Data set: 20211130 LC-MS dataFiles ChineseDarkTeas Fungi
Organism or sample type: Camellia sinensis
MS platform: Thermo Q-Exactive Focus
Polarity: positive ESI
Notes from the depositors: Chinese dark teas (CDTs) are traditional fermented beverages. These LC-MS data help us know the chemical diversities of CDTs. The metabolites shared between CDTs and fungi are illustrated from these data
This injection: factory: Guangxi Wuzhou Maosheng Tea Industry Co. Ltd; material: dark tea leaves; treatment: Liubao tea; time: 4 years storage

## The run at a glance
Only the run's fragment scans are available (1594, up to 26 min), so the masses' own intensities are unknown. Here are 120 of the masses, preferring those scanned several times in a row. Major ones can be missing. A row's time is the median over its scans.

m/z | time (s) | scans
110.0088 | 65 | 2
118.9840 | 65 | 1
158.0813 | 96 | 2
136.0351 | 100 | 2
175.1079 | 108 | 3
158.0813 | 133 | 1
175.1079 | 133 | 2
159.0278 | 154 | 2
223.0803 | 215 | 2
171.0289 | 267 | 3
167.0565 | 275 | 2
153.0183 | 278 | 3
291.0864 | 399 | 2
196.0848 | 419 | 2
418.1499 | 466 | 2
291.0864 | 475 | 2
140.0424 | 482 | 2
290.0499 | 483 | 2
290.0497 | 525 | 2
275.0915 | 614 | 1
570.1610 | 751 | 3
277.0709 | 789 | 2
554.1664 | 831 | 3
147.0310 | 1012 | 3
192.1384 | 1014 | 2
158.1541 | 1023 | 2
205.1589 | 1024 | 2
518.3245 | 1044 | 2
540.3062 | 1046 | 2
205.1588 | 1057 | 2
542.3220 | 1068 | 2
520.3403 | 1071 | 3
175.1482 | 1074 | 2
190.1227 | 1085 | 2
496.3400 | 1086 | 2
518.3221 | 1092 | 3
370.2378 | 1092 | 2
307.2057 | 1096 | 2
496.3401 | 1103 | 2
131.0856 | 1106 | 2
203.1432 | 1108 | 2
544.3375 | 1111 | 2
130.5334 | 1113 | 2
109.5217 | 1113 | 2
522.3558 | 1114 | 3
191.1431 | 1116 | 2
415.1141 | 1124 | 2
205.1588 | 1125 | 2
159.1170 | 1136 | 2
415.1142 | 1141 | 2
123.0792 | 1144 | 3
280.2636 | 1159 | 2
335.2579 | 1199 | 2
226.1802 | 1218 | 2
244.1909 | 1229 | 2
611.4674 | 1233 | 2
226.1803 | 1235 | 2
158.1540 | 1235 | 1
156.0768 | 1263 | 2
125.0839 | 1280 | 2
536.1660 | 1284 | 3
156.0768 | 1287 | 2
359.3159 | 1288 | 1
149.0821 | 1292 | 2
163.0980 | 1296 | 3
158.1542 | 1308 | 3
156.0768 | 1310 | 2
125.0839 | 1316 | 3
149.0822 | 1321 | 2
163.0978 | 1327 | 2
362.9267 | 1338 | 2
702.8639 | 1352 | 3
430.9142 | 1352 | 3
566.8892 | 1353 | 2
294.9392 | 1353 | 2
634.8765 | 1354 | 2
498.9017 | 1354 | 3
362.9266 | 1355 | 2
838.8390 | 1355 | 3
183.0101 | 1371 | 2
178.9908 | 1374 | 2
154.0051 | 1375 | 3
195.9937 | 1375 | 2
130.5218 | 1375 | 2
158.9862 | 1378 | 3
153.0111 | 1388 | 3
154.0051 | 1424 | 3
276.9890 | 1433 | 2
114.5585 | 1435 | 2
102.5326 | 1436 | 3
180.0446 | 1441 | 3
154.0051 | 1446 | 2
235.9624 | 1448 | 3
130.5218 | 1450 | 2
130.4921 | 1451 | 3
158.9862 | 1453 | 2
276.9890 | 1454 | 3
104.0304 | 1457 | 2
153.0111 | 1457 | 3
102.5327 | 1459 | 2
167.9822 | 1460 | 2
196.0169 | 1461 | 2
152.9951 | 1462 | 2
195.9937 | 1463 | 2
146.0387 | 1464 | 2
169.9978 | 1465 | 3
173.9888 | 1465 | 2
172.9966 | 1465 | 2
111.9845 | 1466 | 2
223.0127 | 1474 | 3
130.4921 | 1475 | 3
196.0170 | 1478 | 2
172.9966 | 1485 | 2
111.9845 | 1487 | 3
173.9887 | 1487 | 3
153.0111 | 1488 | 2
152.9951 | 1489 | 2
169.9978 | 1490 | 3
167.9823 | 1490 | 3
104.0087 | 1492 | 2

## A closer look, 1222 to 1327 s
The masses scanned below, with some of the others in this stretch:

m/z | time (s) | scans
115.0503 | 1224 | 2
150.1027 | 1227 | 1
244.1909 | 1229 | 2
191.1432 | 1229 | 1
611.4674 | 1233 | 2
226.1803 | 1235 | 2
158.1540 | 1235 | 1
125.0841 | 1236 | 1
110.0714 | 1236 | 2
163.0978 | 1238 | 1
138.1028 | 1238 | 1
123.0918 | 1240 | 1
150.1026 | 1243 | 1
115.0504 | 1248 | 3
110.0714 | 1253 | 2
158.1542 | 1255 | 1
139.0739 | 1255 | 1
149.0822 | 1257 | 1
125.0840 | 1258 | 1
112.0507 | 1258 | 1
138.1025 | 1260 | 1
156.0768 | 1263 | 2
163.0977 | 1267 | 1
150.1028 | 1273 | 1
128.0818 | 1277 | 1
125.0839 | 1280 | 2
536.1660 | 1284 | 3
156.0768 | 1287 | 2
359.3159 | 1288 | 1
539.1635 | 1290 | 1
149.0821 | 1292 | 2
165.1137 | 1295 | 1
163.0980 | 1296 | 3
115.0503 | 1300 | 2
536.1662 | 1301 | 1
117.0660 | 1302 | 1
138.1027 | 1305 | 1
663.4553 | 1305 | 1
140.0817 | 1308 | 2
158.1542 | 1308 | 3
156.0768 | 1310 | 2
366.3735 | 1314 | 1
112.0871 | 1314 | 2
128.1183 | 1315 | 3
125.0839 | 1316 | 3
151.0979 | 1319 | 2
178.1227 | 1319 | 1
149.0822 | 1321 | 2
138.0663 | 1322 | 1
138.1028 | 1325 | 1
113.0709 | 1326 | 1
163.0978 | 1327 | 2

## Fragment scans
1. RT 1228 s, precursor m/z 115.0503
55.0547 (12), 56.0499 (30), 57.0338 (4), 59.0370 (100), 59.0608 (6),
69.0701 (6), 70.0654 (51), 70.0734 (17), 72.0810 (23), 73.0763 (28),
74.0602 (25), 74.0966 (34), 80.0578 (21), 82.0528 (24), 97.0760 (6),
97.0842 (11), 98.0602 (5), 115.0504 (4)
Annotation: Tentative composition C4H7N2O2+.

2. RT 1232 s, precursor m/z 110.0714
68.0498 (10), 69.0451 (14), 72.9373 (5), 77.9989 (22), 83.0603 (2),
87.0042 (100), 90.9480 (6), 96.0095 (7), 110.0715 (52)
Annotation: C5H8N3+; most likely C5H7N3 as [M+H]+. No structure assigned. Some main peaks are unassigned, so the spectrum may be mixed.

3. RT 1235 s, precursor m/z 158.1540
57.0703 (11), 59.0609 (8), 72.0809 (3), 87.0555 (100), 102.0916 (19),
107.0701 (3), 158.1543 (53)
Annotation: C9H20NO+; most likely C9H19NO as [M+H]+. No structure assigned.

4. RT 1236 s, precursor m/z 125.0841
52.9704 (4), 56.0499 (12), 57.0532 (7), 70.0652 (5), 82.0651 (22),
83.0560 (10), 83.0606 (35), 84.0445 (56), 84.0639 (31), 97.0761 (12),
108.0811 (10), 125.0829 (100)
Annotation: By mass alone: 108.0811 C7H10N+, 97.0761 C5H9N2+, 84.0445 C4H6NO+, 83.0606 C4H7N2+, 82.0651 C5H8N+, 70.0652 C4H8N+, 56.0499 C3H6N+. Often a marker: 84.0445 (glutamate or glutamine fragment); isomers are possible.

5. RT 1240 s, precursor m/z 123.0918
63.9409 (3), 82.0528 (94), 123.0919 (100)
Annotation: C7H11N2+; most likely C7H10N2 as [M+H]+. No structure assigned. A better scan would help confirm this. Estimated probability 0.83.

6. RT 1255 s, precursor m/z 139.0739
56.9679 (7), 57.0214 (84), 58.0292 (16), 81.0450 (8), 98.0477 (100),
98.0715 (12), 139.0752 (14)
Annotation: By mass alone: 98.0715 C4H8N3+, 81.0450 C4H5N2+.

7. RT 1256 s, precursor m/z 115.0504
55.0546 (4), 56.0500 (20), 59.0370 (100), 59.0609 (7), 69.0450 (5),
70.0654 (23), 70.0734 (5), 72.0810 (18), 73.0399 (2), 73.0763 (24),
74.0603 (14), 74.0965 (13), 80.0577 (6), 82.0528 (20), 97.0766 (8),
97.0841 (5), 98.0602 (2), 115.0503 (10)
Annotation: Tentative composition C4H7N2O2+. Estimated probability 0.62.
Peaks:
  56.0500 C3H6N+ (loss of CHNO2)
  59.0609 C2H7N2+ (loss of C2O2)
  69.0450 C3H5N2+ (loss of CH2O2)
  115.0503 precursor

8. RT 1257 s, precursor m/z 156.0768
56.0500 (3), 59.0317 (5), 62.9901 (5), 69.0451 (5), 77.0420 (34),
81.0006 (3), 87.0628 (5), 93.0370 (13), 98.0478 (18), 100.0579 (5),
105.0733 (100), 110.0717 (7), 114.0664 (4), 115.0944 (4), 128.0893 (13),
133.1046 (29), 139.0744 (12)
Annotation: Tentative composition C6H10N3O2+. A better scan would help confirm this. Some main peaks are unassigned, so the spectrum may be mixed.

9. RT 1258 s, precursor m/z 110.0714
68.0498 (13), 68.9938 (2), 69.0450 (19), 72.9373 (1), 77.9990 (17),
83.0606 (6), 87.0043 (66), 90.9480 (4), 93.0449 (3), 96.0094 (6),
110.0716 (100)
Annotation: C5H8N3+; most likely C5H7N3 as [M+H]+. No structure assigned.

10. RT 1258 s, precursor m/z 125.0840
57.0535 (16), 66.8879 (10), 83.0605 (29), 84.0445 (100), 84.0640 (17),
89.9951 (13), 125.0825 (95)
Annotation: By mass alone: 84.0445 C4H6NO+, 83.0605 C4H7N2+. Often a marker: 84.0445 (glutamate or glutamine fragment); isomers are possible.

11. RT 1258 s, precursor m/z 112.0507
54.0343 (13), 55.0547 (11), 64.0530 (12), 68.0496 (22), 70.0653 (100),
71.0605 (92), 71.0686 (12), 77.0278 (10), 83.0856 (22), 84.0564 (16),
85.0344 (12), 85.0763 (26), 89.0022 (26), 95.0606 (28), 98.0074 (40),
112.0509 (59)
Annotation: Tentative composition C4H6N3O+.

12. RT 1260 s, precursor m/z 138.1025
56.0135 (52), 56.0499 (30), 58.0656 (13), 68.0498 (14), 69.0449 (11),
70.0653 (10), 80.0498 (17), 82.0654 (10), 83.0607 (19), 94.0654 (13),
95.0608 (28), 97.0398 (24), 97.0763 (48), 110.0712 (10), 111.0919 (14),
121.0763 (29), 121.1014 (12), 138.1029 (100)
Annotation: The ion is C7H12N3+. Estimated probability 1.00.
Peaks:
  56.0499 C3H6N+ (loss of C4H6N2)
  58.0656 C3H8N+ (loss of C4H4N2)
  68.0498 C4H6N+ (loss of C3H6N2)
  69.0449 C3H5N2+ (loss of C4H7N)
  70.0653 C4H8N+ (loss of C3H4N2)
  80.0498 C5H6N+ (loss of C2H6N2)
  82.0654 C5H8N+ (loss of C2H4N2)
  83.0607 C4H7N2+ (loss of C3H5N)
  94.0654 C6H8N+ (loss of CH4N2)
  95.0608 C5H7N2+ (loss of C2H5N)
  97.0763 C5H9N2+ (loss of C2H3N)
  110.0712 C5H8N3+ (loss of C2H4)
  111.0919 C6H11N2+ (loss of HCN)
  121.0763 C7H9N2+ (loss of NH3)
  138.1029 precursor

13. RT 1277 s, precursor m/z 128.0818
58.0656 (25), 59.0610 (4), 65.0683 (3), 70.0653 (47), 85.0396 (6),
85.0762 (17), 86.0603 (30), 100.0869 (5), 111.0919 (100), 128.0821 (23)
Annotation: Tentative composition C5H10N3O+. Estimated probability 0.80.
Peaks:
  58.0656 C3H8N+ (loss of C2H2N2O)
  59.0610 C2H7N2+ (loss of C3H3NO)
  70.0653 C4H8N+ (loss of CH2N2O)
  85.0396 C3H5N2O+ (loss of C2H5N)
  85.0762 C4H9N2+ (loss of HNCO)
  86.0603 C4H8NO+ (loss of CH2N2)
  100.0869 C4H10N3+ (loss of CO)
  128.0821 precursor

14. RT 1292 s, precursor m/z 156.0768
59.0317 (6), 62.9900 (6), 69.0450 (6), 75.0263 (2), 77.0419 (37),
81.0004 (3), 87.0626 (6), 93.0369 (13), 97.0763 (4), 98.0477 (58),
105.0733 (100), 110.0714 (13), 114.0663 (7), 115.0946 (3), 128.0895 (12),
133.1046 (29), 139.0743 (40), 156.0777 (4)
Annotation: Tentative composition C6H10N3O2+. A better scan would help confirm this. Some main peaks are unassigned, so the spectrum may be mixed.

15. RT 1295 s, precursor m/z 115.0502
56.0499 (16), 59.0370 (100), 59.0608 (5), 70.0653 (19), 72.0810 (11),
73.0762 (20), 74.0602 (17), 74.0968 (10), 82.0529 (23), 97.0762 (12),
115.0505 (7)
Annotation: Tentative composition C4H7N2O2+. Estimated probability 0.62.
Peaks:
  56.0499 C3H6N+ (loss of CHNO2)
  59.0608 C2H7N2+ (loss of C2O2)
  115.0505 precursor

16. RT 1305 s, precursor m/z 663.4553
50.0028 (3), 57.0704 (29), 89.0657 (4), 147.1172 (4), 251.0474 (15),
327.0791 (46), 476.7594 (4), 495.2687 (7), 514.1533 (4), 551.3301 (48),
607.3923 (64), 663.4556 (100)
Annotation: Neutral losses: C4H8 to 607.3923. By mass alone: 147.1172 C11H15+, 57.0704 C4H9+. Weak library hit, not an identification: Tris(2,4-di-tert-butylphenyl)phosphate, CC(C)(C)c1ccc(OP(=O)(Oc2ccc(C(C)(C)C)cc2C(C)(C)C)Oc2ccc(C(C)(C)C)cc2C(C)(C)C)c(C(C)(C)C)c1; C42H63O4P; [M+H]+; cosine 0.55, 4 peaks.

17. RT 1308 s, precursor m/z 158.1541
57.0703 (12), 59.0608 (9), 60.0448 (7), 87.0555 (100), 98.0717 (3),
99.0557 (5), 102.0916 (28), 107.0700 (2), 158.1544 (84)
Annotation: C9H20NO+; most likely C9H19NO as [M+H]+. No structure assigned.

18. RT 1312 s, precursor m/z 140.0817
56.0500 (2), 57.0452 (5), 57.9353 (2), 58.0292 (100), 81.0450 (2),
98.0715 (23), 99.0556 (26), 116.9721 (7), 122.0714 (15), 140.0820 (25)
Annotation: The ion is C6H10N3O+. Estimated probability 1.00.
Peaks:
  57.0452 C2H5N2+ (loss of C4H5NO)
  58.0292 C2H4NO+ (loss of C4H6N2)
  98.0715 C4H8N3+ (loss of C2H2O)
  99.0556 C4H7N2O+ (loss of C2H3N)
  122.0714 C6H8N3+ (loss of H2O)
  140.0820 precursor

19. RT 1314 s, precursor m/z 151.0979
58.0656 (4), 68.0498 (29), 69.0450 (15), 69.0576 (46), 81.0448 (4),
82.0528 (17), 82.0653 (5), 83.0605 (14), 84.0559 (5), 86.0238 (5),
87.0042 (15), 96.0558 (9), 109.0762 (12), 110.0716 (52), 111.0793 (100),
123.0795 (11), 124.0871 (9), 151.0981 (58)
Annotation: The ion is C7H11N4+. Estimated probability 0.99.
Peaks:
  58.0656 C3H8N+ (loss of C4H3N3)
  68.0498 C4H6N+ (loss of C3H5N3)
  69.0450 C3H5N2+ (loss of C4H6N2)
  81.0448 C4H5N2+ (loss of C3H6N2)
  82.0653 C5H8N+ (loss of C2H3N3)
  83.0605 C4H7N2+ (loss of C3H4N2)
  96.0558 C4H6N3+ (loss of C3H5N)
  109.0762 C6H9N2+ (loss of CH2N2)
  110.0716 C5H8N3+ (loss of C2H3N)
  123.0795 C6H9N3+•
  124.0871 C6H10N3+ (loss of HCN)
  151.0981 precursor

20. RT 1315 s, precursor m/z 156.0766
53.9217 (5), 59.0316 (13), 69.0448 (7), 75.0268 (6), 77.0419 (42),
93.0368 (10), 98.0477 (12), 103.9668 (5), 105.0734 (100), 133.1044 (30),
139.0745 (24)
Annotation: Tentative composition C6H10N3O2+. A better scan would help confirm this. Some main peaks are unassigned, so the spectrum may be mixed.

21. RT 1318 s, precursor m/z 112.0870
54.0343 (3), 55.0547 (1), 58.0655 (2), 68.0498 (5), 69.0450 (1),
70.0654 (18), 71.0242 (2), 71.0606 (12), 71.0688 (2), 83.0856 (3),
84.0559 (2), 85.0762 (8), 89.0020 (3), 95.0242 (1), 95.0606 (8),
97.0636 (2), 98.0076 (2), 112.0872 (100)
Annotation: The ion is C5H10N3+. Estimated probability 1.00.
Peaks:
  54.0343 C3H4N+ (loss of C2H6N2)
  55.0547 C4H7+ (loss of CH3N3)
  58.0655 C3H8N+ (loss of C2H2N2)
  68.0498 C4H6N+ (loss of CH4N2)
  69.0450 C3H5N2+ (loss of C2H5N)
  70.0654 C4H8N+ (loss of CH2N2)
  71.0606 C3H7N2+ (loss of C2H3N)
  84.0559 C3H6N3+ (loss of C2H4)
  85.0762 C4H9N2+ (loss of HCN)
  95.0606 C5H7N2+ (loss of NH3)
  112.0872 precursor

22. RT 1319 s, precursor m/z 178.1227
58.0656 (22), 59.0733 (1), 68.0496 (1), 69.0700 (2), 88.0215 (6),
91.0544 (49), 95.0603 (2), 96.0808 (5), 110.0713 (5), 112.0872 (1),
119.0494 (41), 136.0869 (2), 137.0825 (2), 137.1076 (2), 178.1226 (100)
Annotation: The ion is C11H16NO+. Estimated probability 1.00.
Peaks:
  58.0656 C3H8N+
  69.0700 C5H9+
  91.0544 C7H7+ (loss of C4H9NO)
  96.0808 C6H10N+ (loss of C5H6O)
  119.0494 C8H7O+ (loss of C3H9N)
  178.1226 precursor
Ranked candidates for C11H16NO [M]+:
  0.45 trimethyl(phenacyl)azanium, C[N+](C)(C)CC(=O)c1ccccc1
  0.07 (4-formylphenyl)methyl-trimethylazanium, C[N+](C)(C)Cc1ccc(C=O)cc1
  0.04 trimethyl-(2-oxo-1-phenylethyl)azanium, C[N+](C)(C)C(C=O)c1ccccc1
  0.44 none of these

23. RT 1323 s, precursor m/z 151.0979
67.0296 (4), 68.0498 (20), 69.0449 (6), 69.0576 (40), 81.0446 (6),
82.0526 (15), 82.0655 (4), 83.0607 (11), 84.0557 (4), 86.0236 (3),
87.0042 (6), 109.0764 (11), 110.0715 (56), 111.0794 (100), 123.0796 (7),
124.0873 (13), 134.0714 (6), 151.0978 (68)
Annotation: The ion is C7H11N4+. Estimated probability 0.99.
Peaks:
  67.0296 C3H3N2+ (loss of C4H8N2)
  68.0498 C4H6N+ (loss of C3H5N3)
  69.0449 C3H5N2+ (loss of C4H6N2)
  81.0446 C4H5N2+ (loss of C3H6N2)
  82.0655 C5H8N+ (loss of C2H3N3)
  83.0607 C4H7N2+ (loss of C3H4N2)
  109.0764 C6H9N2+ (loss of CH2N2)
  110.0715 C5H8N3+ (loss of C2H3N)
  124.0873 C6H10N3+ (loss of HCN)
  134.0714 C7H8N3+ (loss of NH3)
  151.0978 precursor

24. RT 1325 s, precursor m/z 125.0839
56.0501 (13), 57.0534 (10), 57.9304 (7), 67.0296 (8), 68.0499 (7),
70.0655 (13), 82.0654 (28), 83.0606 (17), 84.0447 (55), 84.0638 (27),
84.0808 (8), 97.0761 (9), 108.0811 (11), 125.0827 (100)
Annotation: By mass alone: 108.0811 C7H10N+, 97.0761 C5H9N2+, 84.0808 C5H10N+, 84.0447 C4H6NO+, 83.0606 C4H7N2+, 82.0654 C5H8N+, 70.0655 C4H8N+, 68.0499 C4H6N+, 67.0296 C3H3N2+. Often a marker: 84.0808 (lysine or pipecolate immonium), 84.0447 (glutamate or glutamine fragment), 70.0655 (proline immonium); isomers are possible.

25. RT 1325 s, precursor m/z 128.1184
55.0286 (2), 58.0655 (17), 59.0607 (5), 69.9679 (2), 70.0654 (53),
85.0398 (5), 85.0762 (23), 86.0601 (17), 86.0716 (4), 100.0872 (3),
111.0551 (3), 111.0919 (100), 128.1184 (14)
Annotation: The ion is C6H14N3+. Estimated probability 1.00.
Peaks:
  58.0655 C3H8N+ (loss of C3H6N2)
  59.0607 C2H7N2+ (loss of C4H7N)
  70.0654 C4H8N+ (loss of C2H6N2)
  85.0762 C4H9N2+ (loss of C2H5N)
  111.0919 C6H11N2+ (loss of NH3)
  128.1184 precursor
Ranked candidates for C6H13N3 [M+H]+:
  0.12 (2-methyl-1,4,5,6-tetrahydropyrimidin-6-yl)methanamine, CC1=NCCC(CN)N1
  0.06 3-(3-aminopropylamino)propanenitrile, N#CCCNCCCN
  0.82 none of these

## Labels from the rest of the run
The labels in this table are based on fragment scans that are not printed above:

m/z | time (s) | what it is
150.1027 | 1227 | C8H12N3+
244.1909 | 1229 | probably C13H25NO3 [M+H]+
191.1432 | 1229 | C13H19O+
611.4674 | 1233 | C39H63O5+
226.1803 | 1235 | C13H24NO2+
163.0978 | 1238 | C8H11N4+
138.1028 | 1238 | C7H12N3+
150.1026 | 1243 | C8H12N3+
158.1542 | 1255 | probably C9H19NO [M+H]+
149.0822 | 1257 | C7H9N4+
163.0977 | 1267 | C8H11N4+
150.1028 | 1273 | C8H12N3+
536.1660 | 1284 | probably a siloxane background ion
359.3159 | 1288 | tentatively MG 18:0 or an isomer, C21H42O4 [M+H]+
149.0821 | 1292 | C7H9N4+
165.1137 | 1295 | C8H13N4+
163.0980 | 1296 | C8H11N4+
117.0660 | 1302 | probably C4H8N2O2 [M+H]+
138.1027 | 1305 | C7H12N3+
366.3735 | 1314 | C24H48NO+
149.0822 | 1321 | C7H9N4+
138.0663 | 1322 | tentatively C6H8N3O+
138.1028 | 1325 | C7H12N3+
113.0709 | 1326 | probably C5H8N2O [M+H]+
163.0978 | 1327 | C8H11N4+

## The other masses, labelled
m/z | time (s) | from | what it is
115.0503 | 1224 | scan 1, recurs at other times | tentatively C4H7N2O2+ (perhaps background, or a peak's tail)
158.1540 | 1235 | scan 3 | probably C9H19NO [M+H]+
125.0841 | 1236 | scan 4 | unknown
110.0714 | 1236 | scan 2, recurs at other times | probably C5H7N3 [M+H]+ (the spectrum may be mixed) (perhaps background, or a peak's tail)
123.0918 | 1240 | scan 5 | probably C7H10N2 [M+H]+
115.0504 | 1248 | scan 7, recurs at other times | tentatively C4H7N2O2+ (perhaps background, or a peak's tail)
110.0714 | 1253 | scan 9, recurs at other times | probably C5H7N3 [M+H]+ (perhaps background, or a peak's tail)
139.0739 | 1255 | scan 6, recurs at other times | unknown (perhaps background, or a peak's tail)
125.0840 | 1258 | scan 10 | unknown
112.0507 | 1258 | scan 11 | tentatively C4H6N3O+
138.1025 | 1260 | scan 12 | C7H12N3+
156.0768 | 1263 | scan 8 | tentatively C6H10N3O2+ (the spectrum may be mixed)
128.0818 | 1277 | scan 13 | tentatively C5H10N3O+
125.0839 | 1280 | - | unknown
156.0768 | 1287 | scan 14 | tentatively C6H10N3O2+ (the spectrum may be mixed)
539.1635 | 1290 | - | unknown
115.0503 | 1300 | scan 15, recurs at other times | tentatively C4H7N2O2+ (perhaps background, or a peak's tail)
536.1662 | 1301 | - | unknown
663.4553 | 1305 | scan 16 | unknown
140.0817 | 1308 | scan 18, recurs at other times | C6H10N3O+ (perhaps background, or a peak's tail)
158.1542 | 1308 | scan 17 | probably C9H19NO [M+H]+
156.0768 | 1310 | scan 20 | tentatively C6H10N3O2+ (the spectrum may be mixed)
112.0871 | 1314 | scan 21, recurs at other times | C5H10N3+ (perhaps background, or a peak's tail)
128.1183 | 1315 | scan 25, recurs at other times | C6H14N3+ (perhaps background, or a peak's tail)
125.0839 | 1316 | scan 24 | unknown
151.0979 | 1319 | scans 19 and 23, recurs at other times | C7H11N4+ (perhaps background, or a peak's tail)
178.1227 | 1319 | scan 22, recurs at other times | C11H16NO+ (perhaps background, or a peak's tail)